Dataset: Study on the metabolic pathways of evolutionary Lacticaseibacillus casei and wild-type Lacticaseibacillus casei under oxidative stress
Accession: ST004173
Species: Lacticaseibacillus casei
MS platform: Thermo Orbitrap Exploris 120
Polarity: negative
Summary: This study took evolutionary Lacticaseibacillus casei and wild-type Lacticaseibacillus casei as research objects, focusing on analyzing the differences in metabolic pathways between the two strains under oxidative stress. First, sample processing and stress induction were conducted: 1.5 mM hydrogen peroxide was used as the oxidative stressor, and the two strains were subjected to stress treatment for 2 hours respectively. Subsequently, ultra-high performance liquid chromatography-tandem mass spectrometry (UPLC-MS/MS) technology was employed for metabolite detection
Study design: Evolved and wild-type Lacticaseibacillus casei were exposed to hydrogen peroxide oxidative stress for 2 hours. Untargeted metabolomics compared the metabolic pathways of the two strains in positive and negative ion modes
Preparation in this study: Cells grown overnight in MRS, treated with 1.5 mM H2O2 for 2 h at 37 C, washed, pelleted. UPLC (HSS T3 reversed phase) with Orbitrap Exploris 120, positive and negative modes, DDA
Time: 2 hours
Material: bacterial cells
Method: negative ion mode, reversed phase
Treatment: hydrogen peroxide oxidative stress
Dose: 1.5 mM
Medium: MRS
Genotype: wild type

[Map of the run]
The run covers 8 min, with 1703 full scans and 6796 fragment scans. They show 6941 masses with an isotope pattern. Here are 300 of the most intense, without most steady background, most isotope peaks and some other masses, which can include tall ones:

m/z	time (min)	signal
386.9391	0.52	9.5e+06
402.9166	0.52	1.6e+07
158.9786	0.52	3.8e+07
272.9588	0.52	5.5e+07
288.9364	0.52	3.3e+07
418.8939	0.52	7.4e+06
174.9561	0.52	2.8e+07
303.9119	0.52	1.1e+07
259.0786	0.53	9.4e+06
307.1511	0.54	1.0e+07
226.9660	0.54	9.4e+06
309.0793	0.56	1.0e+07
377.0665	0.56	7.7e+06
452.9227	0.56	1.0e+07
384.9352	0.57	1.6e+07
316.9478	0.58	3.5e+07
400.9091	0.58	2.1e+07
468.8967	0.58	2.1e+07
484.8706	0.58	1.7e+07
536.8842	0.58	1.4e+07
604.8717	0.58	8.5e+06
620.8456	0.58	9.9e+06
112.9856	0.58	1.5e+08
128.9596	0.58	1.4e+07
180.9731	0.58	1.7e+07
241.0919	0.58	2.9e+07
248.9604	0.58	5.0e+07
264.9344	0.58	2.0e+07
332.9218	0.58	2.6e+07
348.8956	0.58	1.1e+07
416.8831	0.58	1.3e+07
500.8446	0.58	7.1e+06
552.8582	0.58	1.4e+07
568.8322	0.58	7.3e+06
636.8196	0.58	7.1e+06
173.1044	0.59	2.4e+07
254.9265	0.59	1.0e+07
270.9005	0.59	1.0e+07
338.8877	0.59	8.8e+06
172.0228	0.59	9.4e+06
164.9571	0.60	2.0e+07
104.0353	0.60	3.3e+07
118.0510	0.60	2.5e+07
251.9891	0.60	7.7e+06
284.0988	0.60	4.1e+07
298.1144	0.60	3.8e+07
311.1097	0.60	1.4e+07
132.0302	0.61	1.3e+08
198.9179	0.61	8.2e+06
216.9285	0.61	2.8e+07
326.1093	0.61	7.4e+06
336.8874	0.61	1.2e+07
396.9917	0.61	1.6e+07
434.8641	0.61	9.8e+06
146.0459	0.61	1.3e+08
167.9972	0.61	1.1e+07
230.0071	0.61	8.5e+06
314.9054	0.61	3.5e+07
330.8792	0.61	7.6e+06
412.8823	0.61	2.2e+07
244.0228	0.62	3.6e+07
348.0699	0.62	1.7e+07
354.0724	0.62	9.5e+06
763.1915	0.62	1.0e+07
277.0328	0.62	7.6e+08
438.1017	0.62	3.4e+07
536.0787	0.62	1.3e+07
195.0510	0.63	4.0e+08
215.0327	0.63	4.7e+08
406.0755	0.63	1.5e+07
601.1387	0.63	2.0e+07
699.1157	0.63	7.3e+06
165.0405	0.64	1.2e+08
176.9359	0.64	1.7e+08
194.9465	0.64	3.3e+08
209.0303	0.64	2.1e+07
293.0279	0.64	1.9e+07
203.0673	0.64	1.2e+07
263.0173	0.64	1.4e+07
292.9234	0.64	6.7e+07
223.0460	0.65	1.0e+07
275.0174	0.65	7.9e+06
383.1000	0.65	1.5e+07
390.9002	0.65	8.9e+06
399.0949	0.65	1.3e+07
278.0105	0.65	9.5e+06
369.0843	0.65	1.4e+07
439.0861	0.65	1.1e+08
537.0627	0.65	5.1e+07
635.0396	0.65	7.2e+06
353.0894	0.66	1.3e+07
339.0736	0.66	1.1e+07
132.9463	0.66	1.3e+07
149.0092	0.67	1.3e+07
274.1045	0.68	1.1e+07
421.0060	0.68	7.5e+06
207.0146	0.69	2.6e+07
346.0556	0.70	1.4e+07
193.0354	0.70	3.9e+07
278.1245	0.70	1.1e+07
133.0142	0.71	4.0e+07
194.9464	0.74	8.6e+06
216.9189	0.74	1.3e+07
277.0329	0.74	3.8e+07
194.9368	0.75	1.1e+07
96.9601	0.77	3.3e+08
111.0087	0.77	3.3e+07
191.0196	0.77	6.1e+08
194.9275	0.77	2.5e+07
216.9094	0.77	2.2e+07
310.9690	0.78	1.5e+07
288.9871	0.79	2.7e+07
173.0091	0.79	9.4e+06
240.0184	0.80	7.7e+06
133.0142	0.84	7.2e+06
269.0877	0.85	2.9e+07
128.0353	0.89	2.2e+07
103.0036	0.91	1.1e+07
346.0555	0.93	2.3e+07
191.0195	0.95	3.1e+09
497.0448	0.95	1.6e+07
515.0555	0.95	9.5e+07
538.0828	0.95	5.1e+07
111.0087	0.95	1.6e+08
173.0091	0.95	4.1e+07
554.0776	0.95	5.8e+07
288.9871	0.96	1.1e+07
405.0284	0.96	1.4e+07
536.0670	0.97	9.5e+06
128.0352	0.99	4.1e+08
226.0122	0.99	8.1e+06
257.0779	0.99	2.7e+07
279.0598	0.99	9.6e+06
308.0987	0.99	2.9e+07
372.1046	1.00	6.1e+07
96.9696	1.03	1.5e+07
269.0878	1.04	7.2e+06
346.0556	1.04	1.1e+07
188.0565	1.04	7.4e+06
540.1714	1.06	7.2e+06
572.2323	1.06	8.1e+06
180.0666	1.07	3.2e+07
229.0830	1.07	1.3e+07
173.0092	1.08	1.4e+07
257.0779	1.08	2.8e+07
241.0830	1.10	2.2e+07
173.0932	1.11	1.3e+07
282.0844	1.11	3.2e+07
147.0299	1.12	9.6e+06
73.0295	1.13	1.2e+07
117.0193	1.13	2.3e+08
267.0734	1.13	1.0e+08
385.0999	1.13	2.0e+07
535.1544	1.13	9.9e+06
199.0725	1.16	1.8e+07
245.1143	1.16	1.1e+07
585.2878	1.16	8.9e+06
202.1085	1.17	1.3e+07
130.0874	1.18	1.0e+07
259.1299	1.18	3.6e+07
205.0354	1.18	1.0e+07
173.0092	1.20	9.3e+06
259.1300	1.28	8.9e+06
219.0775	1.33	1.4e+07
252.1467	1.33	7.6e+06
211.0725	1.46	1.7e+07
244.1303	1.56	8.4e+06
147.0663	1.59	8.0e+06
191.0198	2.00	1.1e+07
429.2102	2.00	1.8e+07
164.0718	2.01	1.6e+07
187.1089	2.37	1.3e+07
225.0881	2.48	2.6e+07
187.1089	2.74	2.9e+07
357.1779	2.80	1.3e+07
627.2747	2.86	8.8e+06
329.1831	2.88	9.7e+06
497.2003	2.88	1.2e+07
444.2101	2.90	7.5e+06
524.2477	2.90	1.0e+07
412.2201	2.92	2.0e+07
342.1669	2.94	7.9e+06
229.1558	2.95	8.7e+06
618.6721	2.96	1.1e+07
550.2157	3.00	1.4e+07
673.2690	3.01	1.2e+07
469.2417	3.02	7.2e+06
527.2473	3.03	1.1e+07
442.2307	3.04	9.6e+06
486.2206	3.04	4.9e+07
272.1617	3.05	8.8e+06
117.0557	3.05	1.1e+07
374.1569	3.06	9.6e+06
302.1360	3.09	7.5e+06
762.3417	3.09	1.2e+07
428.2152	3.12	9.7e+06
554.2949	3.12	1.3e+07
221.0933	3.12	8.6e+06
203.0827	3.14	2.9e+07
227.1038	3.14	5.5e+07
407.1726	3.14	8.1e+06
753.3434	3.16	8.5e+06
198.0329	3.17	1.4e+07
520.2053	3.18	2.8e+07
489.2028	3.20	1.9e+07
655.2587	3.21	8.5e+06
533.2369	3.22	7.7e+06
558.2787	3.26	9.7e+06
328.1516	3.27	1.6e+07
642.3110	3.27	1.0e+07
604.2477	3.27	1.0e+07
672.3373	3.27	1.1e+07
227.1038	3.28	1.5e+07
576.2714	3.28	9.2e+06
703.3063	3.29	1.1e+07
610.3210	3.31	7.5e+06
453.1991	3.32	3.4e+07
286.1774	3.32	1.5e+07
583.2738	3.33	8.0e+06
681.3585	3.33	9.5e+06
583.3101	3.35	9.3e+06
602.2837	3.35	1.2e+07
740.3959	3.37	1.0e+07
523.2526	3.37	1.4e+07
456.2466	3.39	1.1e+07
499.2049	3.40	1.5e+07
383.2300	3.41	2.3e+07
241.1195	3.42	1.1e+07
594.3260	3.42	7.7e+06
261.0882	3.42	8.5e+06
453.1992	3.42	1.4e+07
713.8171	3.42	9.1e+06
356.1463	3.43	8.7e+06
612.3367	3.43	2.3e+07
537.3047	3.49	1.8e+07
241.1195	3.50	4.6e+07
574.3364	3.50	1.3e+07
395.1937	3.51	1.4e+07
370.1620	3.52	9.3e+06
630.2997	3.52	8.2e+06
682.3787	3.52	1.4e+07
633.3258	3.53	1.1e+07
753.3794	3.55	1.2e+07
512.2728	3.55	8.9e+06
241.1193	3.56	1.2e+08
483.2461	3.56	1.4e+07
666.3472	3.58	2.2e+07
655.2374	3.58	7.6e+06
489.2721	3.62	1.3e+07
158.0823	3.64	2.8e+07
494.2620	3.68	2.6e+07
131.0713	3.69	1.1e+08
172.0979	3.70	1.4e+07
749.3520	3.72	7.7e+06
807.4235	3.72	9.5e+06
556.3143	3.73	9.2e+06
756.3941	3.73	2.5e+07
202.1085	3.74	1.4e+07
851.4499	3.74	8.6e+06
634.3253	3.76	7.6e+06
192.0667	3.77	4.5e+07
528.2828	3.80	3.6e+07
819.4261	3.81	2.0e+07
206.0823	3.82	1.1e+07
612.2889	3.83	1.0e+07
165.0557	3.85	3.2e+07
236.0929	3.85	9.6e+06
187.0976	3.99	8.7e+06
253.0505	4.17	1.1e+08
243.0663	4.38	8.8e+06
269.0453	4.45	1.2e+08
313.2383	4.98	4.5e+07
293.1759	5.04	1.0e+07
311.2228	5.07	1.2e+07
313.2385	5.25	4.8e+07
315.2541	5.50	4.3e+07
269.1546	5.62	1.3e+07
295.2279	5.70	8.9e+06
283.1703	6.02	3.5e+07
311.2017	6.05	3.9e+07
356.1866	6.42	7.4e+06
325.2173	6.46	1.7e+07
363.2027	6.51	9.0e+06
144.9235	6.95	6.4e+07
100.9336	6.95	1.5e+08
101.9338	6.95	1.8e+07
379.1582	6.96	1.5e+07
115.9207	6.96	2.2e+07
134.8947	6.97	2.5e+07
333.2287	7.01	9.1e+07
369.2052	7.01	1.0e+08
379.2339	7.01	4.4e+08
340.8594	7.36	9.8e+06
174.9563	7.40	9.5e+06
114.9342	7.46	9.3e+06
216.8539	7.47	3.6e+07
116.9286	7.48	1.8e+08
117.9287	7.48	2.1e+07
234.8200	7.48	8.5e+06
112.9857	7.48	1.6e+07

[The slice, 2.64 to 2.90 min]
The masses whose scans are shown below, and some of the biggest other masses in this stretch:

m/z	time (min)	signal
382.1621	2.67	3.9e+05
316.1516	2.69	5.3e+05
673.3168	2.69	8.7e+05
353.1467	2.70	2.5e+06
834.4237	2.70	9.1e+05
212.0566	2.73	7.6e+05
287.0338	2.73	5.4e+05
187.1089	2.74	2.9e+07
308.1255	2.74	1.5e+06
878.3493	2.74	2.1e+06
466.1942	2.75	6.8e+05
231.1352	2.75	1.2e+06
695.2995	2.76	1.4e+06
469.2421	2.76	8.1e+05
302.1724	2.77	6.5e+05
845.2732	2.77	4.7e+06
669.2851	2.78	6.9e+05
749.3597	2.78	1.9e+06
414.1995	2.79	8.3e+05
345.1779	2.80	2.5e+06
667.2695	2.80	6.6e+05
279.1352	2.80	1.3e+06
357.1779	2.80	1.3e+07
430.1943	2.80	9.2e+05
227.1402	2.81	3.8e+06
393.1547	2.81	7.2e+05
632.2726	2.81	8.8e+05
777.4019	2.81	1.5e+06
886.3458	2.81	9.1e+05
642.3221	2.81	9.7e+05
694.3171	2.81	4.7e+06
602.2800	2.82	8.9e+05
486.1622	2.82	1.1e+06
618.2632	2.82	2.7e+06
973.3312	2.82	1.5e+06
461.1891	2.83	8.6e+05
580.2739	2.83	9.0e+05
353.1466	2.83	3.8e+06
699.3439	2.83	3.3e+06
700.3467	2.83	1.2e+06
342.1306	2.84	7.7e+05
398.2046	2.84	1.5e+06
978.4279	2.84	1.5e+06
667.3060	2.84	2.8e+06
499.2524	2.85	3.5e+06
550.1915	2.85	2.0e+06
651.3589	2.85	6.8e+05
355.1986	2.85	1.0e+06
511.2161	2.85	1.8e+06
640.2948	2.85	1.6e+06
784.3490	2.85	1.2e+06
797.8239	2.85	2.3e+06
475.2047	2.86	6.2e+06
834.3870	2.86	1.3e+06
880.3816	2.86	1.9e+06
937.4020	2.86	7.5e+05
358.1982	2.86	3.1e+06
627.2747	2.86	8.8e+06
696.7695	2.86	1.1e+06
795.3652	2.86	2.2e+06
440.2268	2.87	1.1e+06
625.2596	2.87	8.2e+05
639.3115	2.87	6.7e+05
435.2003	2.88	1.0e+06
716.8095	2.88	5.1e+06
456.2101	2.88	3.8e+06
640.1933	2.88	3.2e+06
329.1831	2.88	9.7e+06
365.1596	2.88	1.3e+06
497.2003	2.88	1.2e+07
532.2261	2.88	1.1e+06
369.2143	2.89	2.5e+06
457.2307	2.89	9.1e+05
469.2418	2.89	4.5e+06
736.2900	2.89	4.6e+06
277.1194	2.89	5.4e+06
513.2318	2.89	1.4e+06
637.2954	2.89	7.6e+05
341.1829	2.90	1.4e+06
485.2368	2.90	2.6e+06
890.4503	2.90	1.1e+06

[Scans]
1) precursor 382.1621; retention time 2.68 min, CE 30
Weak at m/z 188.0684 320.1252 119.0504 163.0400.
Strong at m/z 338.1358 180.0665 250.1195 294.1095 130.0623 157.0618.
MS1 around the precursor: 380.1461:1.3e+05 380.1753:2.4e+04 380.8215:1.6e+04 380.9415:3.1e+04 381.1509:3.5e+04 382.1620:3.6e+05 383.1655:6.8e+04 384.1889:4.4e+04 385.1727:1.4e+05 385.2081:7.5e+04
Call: [M-H]- of C17H25N3O7; a weak lead is Thr-Thr-Tyr, CC(O)C(N)C(=O)NC(C(=O)NC(Cc1ccc(O)cc1)C(=O)O)C(C)O or something close to it. Confidence 0.50. Class: Polypeptides.
Assigned peaks:
  119.0504 C8H7O-
  130.0623 C4H8N3O2-
  157.0618 C6H9N2O3-
  163.0400 C9H7O3-
  180.0665 C9H10NO3-
  188.0684 C6H10N3O4-
  250.1195 C12H16N3O3-
  294.1095 C13H16N3O5-
  320.1252 C15H18N3O5-
  338.1358 C15H20N3O6-

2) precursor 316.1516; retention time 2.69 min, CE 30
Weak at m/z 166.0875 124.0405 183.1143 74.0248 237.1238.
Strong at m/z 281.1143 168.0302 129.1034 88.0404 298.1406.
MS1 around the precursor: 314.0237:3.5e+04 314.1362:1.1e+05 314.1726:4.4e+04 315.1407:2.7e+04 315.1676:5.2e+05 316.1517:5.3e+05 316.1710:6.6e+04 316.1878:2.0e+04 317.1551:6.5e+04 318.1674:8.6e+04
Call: Composition C13H22N3O6-; not identified further. Confidence 1.00. Class: Polypeptides.
Assigned peaks:
  74.0248 C2H4NO2-
  88.0404 C3H6NO2-
  124.0405 C6H6NO2-
  129.1034 C6H13N2O-
  166.0875 C9H12NO2-
  168.0302 C7H6NO4-
  183.1143 C9H15N2O2-
  237.1238 C12H17N2O3-
  281.1143 C13H17N2O5-
  298.1406 C13H20N3O5-

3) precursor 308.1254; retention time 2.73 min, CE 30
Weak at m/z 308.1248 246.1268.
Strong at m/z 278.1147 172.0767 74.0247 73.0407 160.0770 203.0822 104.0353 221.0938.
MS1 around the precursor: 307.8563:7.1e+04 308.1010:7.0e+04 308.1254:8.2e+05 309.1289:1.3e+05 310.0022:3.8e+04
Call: Likely Gly-Phe-Ser, NCC(=O)NC(Cc1ccccc1)C(=O)NC(CO)C(=O)O or a close isomer (C14H19N3O5, [M-H]-). Confidence 0.74. Class: Polypeptides.
Assigned peaks:
  73.0407 C2H5N2O-
  74.0247 C2H4NO2-
  104.0353 C3H6NO3-
  160.0770 C10H10NO-
  172.0767 C11H10NO-
  203.0822 C11H11N2O2-
  221.0938 C11H13N2O3-
  278.1147 C13H16N3O4-
  308.1248 C14H18N3O5- precursor

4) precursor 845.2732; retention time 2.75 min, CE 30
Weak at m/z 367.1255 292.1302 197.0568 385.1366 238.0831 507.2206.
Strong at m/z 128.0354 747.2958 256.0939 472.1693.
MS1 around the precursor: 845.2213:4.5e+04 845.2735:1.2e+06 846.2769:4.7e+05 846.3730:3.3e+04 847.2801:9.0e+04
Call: Ion C32H46N8O17P-, likely [M-H]- of C32H47N8O17P; structure open. Confidence 0.79.
Assigned peaks:
  128.0354 C5H6NO3-
  197.0568 C8H9N2O4-
  256.0939 C10H14N3O5-
  747.2958 C32H43N8O13-

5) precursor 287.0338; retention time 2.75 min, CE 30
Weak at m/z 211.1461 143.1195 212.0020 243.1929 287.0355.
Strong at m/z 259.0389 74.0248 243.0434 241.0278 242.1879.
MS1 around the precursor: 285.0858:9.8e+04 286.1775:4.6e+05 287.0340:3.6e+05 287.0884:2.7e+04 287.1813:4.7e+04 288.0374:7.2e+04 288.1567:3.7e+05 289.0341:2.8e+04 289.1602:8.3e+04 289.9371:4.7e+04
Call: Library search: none. Candidate ion formulas, none certain: C10H11N2O6S- 0.23. Neutral losses: CO to 259.0389, CO2 to 243.0434, CH2O2 to 241.0278. Fragments with one fitting formula: 74.0248 C2H4NO2-. Commonly read as 74.0248 (glycinate), though other structures fit.

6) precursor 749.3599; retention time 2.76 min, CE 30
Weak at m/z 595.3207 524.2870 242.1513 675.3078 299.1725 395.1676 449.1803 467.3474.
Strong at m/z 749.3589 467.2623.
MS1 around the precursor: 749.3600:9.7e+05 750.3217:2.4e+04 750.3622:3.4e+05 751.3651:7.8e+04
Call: Ion formula probably C32H49N10O11-. Confidence 0.54.
Assigned peaks:
  242.1513 C11H20N3O3-
  299.1725 C13H23N4O4-
  595.3207 C26H43N8O8-
  749.3589 C32H49N10O11- precursor

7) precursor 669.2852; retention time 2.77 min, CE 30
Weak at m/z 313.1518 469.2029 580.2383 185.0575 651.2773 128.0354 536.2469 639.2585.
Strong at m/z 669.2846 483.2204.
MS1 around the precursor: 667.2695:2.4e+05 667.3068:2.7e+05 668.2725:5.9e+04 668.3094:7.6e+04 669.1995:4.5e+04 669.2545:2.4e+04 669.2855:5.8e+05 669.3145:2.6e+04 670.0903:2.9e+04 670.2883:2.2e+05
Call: Ion C27H41N8O12-, likely [M-H]- of C27H42N8O12; structure open. Confidence 0.76.
Assigned peaks:
  128.0354 C5H6NO3-
  313.1518 C13H21N4O5-
  580.2383 C24H34N7O10-
  669.2846 C27H41N8O12- precursor

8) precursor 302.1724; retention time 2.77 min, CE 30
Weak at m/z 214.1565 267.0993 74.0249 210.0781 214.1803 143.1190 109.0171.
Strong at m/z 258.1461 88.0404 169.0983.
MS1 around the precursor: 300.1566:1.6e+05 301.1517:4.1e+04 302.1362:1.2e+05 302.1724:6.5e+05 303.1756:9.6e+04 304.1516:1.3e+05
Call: Ion C13H24N3O5-, likely [M-H]- of C13H25N3O5; structure open. Confidence 1.00.
Assigned peaks:
  74.0249 C2H4NO2-
  88.0404 C3H6NO2-
  169.0983 C8H13N2O2-
  210.0781 C10H12NO4-
  214.1565 C10H20N3O2-
  258.1461 C11H20N3O4-

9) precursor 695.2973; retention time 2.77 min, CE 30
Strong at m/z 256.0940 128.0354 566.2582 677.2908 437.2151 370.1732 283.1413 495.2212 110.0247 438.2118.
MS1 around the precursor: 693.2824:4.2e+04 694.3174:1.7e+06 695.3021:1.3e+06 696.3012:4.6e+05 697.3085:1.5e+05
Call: Ion formula probably C27H44N8NaO12-. This ion alone may not settle the call. Confidence 0.59.
Assigned peaks:
  110.0247 C5H4NO2-
  128.0354 C5H6NO3-
  256.0940 C10H14N3O5-
  283.1413 C12H19N4O4-
  370.1732 C15H24N5O6-

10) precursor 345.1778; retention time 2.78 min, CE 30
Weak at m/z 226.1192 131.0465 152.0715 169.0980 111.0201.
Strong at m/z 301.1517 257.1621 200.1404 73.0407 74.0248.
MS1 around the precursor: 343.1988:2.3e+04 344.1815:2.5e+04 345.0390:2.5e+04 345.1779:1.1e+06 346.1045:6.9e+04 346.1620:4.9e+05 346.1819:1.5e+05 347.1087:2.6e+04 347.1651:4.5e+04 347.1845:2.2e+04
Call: Ion C14H25N4O6-, likely [M-H]- of C14H26N4O6; structure open. Confidence 1.00. Class: Polypeptides.
Assigned peaks:
  73.0407 C2H5N2O-
  74.0248 C2H4NO2-
  111.0201 C4H3N2O2-
  131.0465 C4H7N2O3-
  152.0715 C8H10NO2-
  169.0980 C8H13N2O2-
  200.1404 C9H18N3O2-
  226.1192 C10H16N3O3-
  257.1621 C11H21N4O3-
  301.1517 C12H21N4O5-

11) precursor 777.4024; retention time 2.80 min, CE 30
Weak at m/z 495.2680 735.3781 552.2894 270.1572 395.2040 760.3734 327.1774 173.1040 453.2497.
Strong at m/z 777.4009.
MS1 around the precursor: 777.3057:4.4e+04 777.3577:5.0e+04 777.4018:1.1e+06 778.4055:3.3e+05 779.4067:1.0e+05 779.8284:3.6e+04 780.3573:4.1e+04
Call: Ion C33H53N12O10-, likely [M-H]- of C33H54N12O10; structure open. Confidence 0.93. Class: Polypeptides.
Assigned peaks:
  173.1040 C6H13N4O2-
  270.1572 C11H20N5O3-
  327.1774 C12H27N2O8-
  552.2894 C23H38N9O7-
  735.3781 C32H51N10O10-
  760.3734 C33H50N11O10-
  777.4009 C33H53N12O10- precursor

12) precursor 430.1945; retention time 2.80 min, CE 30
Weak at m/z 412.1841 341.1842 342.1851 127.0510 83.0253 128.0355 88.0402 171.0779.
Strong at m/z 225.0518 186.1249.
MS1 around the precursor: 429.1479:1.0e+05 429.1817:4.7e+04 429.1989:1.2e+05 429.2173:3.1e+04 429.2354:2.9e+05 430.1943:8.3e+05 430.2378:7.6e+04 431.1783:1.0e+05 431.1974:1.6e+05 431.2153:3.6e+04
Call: Ion C17H28N5O8-, likely [M-H]- of C17H29N5O8; structure open. Confidence 0.98.
Assigned peaks:
  83.0253 C3H3N2O-
  127.0510 C5H7N2O2-
  186.1249 C8H16N3O2-
  225.0518 C9H9N2O5-
  412.1841 C17H26N5O7-

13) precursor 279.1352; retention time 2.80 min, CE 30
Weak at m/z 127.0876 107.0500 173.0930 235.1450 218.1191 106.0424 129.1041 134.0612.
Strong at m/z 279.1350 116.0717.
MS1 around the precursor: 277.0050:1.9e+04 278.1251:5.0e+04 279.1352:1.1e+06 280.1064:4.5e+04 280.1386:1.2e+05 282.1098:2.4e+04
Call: Likely Tyrosyl-Valine, CC(C)C(NC(=O)C(N)Cc1ccc(O)cc1)C(=O)O or a close isomer (C14H20N2O4, [M-H]-). Confidence 0.83. Class: Carboxylic acids and derivatives.
Assigned peaks:
  107.0500 C7H7O-
  116.0717 C5H10NO2-
  127.0876 C6H11N2O-
  129.1041 C6H13N2O-
  134.0612 C8H8NO-
  173.0930 C7H13N2O3-
  218.1191 C13H16NO2-
  235.1450 C13H19N2O2-
  279.1350 C14H19N2O4- precursor

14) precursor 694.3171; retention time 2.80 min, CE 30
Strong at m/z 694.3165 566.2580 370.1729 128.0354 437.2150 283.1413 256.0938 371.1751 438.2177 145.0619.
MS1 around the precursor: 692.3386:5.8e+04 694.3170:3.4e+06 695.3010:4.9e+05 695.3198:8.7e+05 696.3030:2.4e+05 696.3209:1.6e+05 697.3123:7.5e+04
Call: Ion formula probably C29H44N9O11-. Confidence 0.79.
Assigned peaks:
  128.0354 C5H6NO3-
  145.0619 C5H9N2O3-
  256.0938 C10H14N3O5-
  283.1413 C12H19N4O4-
  371.1751 C22H21N5O-•
  566.2580 C24H36N7O9-
  694.3165 C29H44N9O11- precursor

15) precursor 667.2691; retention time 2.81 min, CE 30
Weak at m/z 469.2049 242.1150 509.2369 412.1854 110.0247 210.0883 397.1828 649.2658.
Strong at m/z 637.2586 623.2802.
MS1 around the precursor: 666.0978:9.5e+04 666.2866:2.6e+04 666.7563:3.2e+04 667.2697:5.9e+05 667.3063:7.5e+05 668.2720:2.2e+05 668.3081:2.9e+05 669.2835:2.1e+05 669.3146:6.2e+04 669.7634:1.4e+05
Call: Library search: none. No formula scored well. Neutral losses: CH2O to 637.2586, CO2 to 623.2802. Fragments with one fitting formula: 110.0247 C5H4NO2-. The spectrum may be mixed.

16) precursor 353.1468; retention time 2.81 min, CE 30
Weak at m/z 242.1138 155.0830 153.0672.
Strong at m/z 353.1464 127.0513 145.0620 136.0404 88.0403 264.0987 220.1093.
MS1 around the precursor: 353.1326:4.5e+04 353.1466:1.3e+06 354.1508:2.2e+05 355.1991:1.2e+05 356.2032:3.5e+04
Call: Ion C15H21N4O6-, likely [M-H]- of C15H22N4O6; structure open. Confidence 1.00.
Assigned peaks:
  88.0403 C3H6NO2-
  127.0513 C5H7N2O2-
  136.0404 C7H6NO2-
  145.0620 C5H9N2O3-
  153.0672 C7H9N2O2-
  155.0830 C7H11N2O2-
  220.1093 C11H14N3O2-
  242.1138 C10H16N3O4-
  264.0987 C12H14N3O4-
  353.1464 C15H21N4O6- precursor
Chance of each structure for C15H22N4O6 [M-H]-:
  CC(NC(=O)CNC(=O)C1CCCN1C(=O)C1CCC(=O)N1)C(=O)O (in silico), p=21%
  none of these, p=79%

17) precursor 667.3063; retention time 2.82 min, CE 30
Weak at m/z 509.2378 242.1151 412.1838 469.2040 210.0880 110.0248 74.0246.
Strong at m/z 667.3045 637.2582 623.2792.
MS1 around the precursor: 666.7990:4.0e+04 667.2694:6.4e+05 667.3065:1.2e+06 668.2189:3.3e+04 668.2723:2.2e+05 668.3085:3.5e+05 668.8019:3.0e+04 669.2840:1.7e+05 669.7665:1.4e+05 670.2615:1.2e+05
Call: Ion formula probably C28H43N8O11-. Confidence 0.56.
Assigned peaks:
  74.0246 C2H4NO2-
  110.0248 C5H4NO2-
  210.0880 C9H12N3O3-
  412.1838 C17H26N5O7-
  469.2040 C19H29N6O8-
  623.2792 C26H39N8O10-
  637.2582 C26H37N8O11-
  667.3045 C28H43N8O11- precursor

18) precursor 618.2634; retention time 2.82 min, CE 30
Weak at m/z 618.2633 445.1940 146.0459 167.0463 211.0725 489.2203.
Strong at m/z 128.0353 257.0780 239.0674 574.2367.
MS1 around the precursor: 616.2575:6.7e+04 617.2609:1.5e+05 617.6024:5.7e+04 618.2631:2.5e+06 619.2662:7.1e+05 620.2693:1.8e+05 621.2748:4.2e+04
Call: Ion C25H40N5O13-, likely [M-H]- of C25H41N5O13; structure open. Confidence 0.99. Class: Polypeptides.
Assigned peaks:
  128.0353 C5H6NO3-
  146.0459 C5H8NO4-
  167.0463 C7H7N2O3-
  211.0725 C9H11N2O4-
  239.0674 C10H11N2O5-
  257.0780 C10H13N2O6-
  445.1940 C18H29N4O9-
  489.2203 C20H33N4O10-
  574.2367 C23H36N5O12-
  618.2633 C25H40N5O13- precursor

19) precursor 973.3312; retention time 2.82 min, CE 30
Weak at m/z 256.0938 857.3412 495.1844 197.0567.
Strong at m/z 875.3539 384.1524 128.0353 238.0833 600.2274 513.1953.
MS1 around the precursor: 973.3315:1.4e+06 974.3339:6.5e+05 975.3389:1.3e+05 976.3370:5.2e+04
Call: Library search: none. No formula scored well. Neutral losses: H3PO4 to 875.3539. Fragments with one fitting formula: 128.0353 C5H6NO3-.

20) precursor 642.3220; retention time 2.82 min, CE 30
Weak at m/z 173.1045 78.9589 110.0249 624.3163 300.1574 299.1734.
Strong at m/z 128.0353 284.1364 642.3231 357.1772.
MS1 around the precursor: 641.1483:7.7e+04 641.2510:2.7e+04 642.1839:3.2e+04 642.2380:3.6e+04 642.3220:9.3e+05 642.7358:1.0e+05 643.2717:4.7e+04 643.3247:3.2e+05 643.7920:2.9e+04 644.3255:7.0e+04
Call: Composition C26H44N9O10-; not identified further. Confidence 0.99.
Assigned peaks:
  110.0249 C5H4NO2-
  128.0353 C5H6NO3-
  173.1045 C6H13N4O2-
  284.1364 C11H18N5O4-
  642.3231 C26H44N9O10- precursor

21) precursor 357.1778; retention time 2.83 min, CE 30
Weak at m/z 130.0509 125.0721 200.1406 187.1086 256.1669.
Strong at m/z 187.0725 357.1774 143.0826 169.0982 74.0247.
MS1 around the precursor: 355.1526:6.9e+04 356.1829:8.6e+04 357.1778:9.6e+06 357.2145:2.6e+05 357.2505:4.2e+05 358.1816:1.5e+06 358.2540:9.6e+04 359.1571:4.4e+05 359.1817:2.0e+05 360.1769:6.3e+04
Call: Composition C15H25N4O6-; not identified further. Confidence 0.99. Class: Carboxylic acids and derivatives.
Assigned peaks:
  74.0247 C2H4NO2-
  125.0721 C6H9N2O-
  130.0509 C5H8NO3-
  143.0826 C6H11N2O2-
  169.0982 C8H13N2O2-
  187.0725 C7H11N2O4-
  187.1086 C8H15N2O3-
  200.1406 C9H18N3O2-
  256.1669 C12H22N3O3-
  357.1774 C15H25N4O6- precursor

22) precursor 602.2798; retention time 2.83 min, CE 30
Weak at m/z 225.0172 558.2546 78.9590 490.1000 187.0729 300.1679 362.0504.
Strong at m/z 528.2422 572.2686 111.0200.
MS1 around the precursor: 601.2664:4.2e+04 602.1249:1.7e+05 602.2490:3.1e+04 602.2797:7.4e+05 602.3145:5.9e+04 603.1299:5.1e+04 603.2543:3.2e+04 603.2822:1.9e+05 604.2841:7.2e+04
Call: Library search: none. No formula scored well. Neutral losses: CH2O to 572.2686. Fragments with one fitting formula: 111.0200 C4H3N2O2-.

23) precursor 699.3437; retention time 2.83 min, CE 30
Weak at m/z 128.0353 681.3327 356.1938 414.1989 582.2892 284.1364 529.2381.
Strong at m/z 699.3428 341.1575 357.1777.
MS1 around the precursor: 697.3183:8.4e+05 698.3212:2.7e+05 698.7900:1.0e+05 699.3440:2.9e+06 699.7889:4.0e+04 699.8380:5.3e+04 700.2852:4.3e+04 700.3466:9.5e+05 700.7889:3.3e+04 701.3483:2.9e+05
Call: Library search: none. No formula scored well. Neutral losses: H2O to 681.3327. Fragments with one fitting formula: 128.0353 C5H6NO3-.

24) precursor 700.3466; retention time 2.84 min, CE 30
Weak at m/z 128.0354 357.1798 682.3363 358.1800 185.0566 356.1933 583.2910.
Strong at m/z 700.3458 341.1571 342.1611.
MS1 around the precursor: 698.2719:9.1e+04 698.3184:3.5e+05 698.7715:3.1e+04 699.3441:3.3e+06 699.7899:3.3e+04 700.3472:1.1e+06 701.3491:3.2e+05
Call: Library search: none. No formula scored well. Neutral losses: H2O to 682.3363. Fragments with one fitting formula: 128.0354 C5H6NO3-.

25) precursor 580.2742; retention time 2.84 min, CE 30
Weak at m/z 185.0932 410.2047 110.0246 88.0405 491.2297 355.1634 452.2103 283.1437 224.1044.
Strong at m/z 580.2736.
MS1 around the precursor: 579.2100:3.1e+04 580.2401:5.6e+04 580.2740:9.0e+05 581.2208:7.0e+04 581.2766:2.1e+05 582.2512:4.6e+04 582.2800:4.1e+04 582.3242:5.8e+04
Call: Ion formula probably C25H38N7O9-. This ion alone may not settle the call. Confidence 0.69.
Assigned peaks:
  88.0405 C3H6NO2-
  110.0246 C5H4NO2-
  185.0932 C8H13N2O3-
  224.1044 C10H14N3O3-
  283.1437 C15H17N5O-•
  355.1634 C17H25NO7-•
  410.2047 C18H28N5O6-
  452.2103 C15H30N7O9-
  491.2297 C25H29N7O4-•
  580.2736 C25H38N7O9- precursor

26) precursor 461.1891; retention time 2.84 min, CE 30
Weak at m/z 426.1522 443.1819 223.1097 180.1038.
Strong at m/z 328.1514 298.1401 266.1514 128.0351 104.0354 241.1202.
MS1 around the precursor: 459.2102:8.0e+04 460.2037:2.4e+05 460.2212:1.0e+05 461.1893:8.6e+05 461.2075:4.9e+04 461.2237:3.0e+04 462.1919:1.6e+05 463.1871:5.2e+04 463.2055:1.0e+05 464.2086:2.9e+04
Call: Ion formula probably C18H29N4O10-. This ion alone may not settle the call. Confidence 0.88.
Assigned peaks:
  104.0354 C3H6NO3-
  128.0351 C5H6NO3-
  180.1038 C10H14NO2-
  223.1097 C11H15N2O3-
  241.1202 C11H17N2O4-
  266.1514 C13H20N3O3-
  298.1401 C13H20N3O5-
  328.1514 C14H22N3O6-
  426.1522 C18H24N3O9-

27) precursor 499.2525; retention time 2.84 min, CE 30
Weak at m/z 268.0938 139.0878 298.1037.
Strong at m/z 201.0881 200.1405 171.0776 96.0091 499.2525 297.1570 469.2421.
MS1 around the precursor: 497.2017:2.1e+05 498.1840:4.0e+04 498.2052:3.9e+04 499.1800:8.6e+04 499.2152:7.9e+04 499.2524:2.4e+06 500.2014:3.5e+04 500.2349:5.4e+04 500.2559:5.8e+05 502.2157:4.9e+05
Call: Composition C21H35N6O8-; not identified further. Confidence 0.99. Class: Polypeptides.
Assigned peaks:
  96.0091 C4H2NO2-
  139.0878 C7H11N2O-
  171.0776 C7H11N2O3-
  200.1405 C9H18N3O2-
  201.0881 C8H13N2O4-
  268.0938 C11H14N3O5-
  297.1570 C13H21N4O4-
  298.1037 C12H16N3O6-
  469.2421 C20H33N6O7-
  499.2525 C21H35N6O8- precursor

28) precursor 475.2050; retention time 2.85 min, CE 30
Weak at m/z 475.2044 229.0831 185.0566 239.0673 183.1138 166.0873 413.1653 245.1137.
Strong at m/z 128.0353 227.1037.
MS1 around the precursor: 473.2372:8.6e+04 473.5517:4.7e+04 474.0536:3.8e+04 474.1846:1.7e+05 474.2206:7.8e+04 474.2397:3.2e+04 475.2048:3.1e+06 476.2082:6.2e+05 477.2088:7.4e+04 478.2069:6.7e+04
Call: Ion C19H31N4O10-, likely [M-H]- of C19H32N4O10; structure open. Confidence 0.99. Class: Polypeptides.
Assigned peaks:
  128.0353 C5H6NO3-
  166.0873 C9H12NO2-
  183.1138 C9H15N2O2-
  185.0566 C7H9N2O4-
  227.1037 C10H15N2O4-
  229.0831 C9H13N2O5-
  239.0673 C10H11N2O5-
  475.2044 C19H31N4O10- precursor
Chance of each structure for C19H32N4O10 [M-H]-:
  CC(C)C(NC(=O)C(CCC(=O)O)NC(=O)C(CCC(=O)O)NC(=O)C(N)C(C)O)C(=O)O (in silico), p=19%
  none of these, p=81%

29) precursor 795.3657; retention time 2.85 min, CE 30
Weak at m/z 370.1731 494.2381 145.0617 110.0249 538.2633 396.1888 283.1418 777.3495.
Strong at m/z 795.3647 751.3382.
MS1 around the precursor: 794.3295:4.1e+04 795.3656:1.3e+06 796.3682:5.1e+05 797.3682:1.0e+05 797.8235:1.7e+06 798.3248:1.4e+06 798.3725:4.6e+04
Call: Ion C33H51N10O13-, likely [M-H]- of C33H52N10O13; structure open. Confidence 0.82.
Assigned peaks:
  110.0249 C5H4NO2-
  145.0617 C5H9N2O3-
  370.1731 C15H24N5O6-
  396.1888 C17H26N5O6-
  751.3382 C31H47N10O12-
  795.3647 C33H51N10O13- precursor

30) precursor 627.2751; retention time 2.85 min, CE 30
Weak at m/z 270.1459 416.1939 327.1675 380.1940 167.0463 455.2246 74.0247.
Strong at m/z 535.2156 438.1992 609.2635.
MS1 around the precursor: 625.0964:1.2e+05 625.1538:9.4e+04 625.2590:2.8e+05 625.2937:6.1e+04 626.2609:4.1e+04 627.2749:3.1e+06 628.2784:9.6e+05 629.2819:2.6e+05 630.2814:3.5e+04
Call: Ion C25H39N8O11-, likely [M-H]- of C25H40N8O11; structure open. Confidence 0.83.
Assigned peaks:
  74.0247 C2H4NO2-
  167.0463 C7H7N2O3-
  270.1459 C12H20N3O4-
  327.1675 C14H23N4O5-
  380.1940 C17H26N5O5-
  416.1939 C20H26N5O5-
  535.2156 C23H31N6O9-
  609.2635 C25H37N8O10-
Chance of each structure for C25H40N8O11 [M-H]-:
  CC(C)C(NC(=O)C1CCCN1C(=O)CNC(=O)C(CCC(N)=O)NC(=O)C(CC(=O)O)NC(=O)CN)C(=O)NCC(=O)O (in silico), p=12%
  none of these, p=88%

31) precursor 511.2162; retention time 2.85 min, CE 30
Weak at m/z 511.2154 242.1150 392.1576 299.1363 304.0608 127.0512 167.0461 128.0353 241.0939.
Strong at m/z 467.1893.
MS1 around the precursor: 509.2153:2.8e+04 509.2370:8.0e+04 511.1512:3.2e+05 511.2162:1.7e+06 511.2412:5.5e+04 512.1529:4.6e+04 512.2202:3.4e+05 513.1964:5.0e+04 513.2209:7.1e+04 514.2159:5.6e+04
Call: Ion C21H31N6O9-, likely [M-H]- of C21H32N6O9; structure open. Confidence 1.00. Class: Polypeptides.
Assigned peaks:
  127.0512 C5H7N2O2-
  128.0353 C5H6NO3-
  167.0461 C7H7N2O3-
  241.0939 C9H13N4O4-
  242.1150 C10H16N3O4-
  299.1363 C12H19N4O5-
  304.0608 C18H10NO4-
  392.1576 C17H22N5O6-
  467.1893 C19H27N6O8-
  511.2154 C21H31N6O9- precursor

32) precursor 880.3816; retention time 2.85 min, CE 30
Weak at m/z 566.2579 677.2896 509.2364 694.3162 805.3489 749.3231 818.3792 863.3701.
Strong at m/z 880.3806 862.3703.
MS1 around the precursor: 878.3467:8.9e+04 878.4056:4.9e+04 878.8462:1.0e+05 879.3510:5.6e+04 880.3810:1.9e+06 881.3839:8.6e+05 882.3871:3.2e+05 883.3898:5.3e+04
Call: Ion C36H54N11O15-, likely [M-H]- of C36H55N11O15; structure open. Confidence 0.79.
Assigned peaks:
  805.3489 C34H49N10O13-
  818.3792 C35H52N11O12-
  862.3703 C36H52N11O14-
  880.3806 C36H54N11O15- precursor

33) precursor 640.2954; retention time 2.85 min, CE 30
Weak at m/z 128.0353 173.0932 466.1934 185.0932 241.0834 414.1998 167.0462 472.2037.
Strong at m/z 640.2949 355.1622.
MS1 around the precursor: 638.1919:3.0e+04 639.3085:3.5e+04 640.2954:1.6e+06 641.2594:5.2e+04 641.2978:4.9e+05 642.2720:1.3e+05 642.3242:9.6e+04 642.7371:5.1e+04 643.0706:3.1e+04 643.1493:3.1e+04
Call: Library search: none. Candidate ion formulas, none certain: C27H42N7O11- 0.13. Fragments with one fitting formula: 173.0932 C7H13N2O3-, 128.0353 C5H6NO3-.

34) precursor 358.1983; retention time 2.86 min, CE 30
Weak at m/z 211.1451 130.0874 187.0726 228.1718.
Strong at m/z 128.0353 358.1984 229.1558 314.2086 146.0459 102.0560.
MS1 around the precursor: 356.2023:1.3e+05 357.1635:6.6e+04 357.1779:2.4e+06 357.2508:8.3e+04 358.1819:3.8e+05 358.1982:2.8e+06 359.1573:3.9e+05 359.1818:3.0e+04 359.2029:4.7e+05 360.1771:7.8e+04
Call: Composition C16H28N3O6-; not identified further. Confidence 1.00.
Assigned peaks:
  102.0560 C4H8NO2-
  128.0353 C5H6NO3-
  130.0874 C6H12NO2-
  146.0459 C5H8NO4-
  187.0726 C7H11N2O4-
  211.1451 C11H19N2O2-
  228.1718 C11H22N3O2-
  229.1558 C11H21N2O3-
  314.2086 C15H28N3O4-
  358.1984 C16H28N3O6- precursor

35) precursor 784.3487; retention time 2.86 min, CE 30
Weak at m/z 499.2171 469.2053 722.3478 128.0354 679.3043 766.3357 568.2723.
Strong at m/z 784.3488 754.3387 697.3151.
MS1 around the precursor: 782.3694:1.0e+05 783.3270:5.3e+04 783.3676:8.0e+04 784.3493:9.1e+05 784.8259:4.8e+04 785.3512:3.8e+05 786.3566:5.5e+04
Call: Ion formula probably C32H50N9O14-. Confidence 0.79.
Assigned peaks:
  128.0354 C5H6NO3-
  679.3043 C29H43N8O11-
  697.3151 C29H45N8O12-
  722.3478 C31H48N9O11-
  754.3387 C31H48N9O13-
  766.3357 C32H48N9O13-
  784.3488 C32H50N9O14- precursor

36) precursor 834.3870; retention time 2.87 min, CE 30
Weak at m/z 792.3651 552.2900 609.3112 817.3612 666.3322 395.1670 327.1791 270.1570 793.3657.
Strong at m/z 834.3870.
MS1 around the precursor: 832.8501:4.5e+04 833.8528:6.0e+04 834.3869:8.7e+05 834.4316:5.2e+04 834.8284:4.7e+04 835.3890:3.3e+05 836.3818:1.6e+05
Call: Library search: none. No formula scored well. Neutral losses: NH3 to 817.3612.

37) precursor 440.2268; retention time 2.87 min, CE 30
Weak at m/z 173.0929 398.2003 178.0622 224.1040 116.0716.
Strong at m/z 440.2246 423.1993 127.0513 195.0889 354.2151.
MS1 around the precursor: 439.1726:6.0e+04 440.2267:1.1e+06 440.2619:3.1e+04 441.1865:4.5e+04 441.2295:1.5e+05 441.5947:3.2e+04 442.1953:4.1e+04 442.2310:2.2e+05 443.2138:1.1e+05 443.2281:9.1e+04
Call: Ion C18H30N7O6-, likely [M-H]- of C18H31N7O6; structure open. Confidence 0.99. Class: Polypeptides.
Assigned peaks:
  116.0716 C5H10NO2-
  127.0513 C5H7N2O2-
  173.0929 C7H13N2O3-
  178.0622 C8H8N3O2-
  195.0889 C8H11N4O2-
  224.1040 C10H14N3O3-
  354.2151 C16H28N5O4-
  423.1993 C18H27N6O6-
  440.2246 C18H30N7O6- precursor
Chance of each structure for C18H31N7O6 [M-H]-:
  CC(C)C(NC(=O)CNC(=O)C(CCCNC(=N)N)NC(=O)C1CCC(=O)N1)C(=O)O (in silico), p=15%
  none of these, p=85%

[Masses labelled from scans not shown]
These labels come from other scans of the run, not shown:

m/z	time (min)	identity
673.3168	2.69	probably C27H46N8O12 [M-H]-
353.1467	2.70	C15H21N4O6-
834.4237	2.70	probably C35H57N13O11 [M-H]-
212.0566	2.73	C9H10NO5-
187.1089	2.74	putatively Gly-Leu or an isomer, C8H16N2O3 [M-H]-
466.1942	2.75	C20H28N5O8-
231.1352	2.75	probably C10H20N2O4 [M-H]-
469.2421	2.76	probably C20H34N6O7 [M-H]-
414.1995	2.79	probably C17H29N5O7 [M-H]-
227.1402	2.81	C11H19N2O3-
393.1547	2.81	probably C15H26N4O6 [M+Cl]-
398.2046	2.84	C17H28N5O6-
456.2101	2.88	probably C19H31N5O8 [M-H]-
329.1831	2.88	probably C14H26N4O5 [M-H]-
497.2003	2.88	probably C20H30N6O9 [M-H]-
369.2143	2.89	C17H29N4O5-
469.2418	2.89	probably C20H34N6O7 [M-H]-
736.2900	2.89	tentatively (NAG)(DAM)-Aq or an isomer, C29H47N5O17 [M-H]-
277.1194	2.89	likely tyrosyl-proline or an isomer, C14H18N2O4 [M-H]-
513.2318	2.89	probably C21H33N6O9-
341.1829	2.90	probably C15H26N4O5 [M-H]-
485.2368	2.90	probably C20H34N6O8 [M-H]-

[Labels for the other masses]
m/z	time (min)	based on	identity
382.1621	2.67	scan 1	tentatively Thr-Thr-Tyr or an isomer, C17H25N3O7 [M-H]-
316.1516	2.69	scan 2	C13H22N3O6-
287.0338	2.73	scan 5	unknown
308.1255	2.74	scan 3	likely Gly-Phe-Ser or an isomer, C14H19N3O5 [M-H]-
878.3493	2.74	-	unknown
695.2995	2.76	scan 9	tentatively C27H44N8NaO12-
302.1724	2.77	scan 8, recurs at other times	probably C13H25N3O5 [M-H]- (perhaps background, or a peak's tail)
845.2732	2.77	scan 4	probably C32H47N8O17P [M-H]-
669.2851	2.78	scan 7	probably C27H42N8O12 [M-H]-
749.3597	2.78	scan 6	tentatively C32H49N10O11-
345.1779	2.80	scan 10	probably C14H26N4O6 [M-H]-
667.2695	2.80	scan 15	unknown
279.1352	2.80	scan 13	likely Tyrosyl-Valine or an isomer, C14H20N2O4 [M-H]-
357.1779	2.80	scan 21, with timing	probably [M-H]- of the molecule that gives 393.1547 (C15H26N4O6)
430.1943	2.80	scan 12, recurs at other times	probably C17H29N5O8 [M-H]- (perhaps background, or a peak's tail)
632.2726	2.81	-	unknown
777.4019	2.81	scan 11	probably C33H54N12O10 [M-H]-
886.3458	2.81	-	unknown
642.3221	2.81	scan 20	C26H44N9O10-
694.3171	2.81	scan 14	tentatively C29H44N9O11-
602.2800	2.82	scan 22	unknown
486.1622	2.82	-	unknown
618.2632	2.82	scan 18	probably C25H41N5O13 [M-H]-
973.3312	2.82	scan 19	unknown
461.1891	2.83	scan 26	tentatively C18H29N4O10-
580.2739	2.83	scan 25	tentatively C25H38N7O9-
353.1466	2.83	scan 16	probably C15H22N4O6 [M-H]-
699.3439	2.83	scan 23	unknown
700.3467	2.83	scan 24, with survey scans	probably an isotope peak of 699.3439
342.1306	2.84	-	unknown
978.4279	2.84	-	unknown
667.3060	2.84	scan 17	tentatively C28H43N8O11-
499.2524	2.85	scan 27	C21H35N6O8-
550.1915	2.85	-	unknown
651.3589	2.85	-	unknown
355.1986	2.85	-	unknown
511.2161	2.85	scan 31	probably C21H32N6O9 [M-H]-
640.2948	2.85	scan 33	unknown
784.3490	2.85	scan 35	tentatively C32H50N9O14-
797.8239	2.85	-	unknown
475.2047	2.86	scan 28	probably C19H32N4O10 [M-H]-
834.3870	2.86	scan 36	unknown
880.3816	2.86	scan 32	probably C36H55N11O15 [M-H]-
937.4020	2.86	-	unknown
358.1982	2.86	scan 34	C16H28N3O6-
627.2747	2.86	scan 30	probably C25H40N8O11 [M-H]-
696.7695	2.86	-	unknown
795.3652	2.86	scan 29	probably C33H52N10O13 [M-H]-
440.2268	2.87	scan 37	probably C18H31N7O6 [M-H]-
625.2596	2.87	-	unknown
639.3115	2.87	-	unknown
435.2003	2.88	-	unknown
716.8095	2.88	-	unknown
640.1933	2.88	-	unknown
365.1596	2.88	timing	probably [M+Cl]- of the molecule that gives 329.1831 (C14H26N4O5)
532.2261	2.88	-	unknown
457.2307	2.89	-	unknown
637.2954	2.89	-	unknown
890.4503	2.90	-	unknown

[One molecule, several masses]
- At 2.81 min, 2 masses probably come from one molecule, C15H26N4O6: 393.1547 [M+Cl]- and 357.1779 [M-H]-.
- At 2.88 min, 2 masses probably come from one molecule, C14H26N4O5: 329.1831 [M-H]- and 365.1596 [M+Cl]-.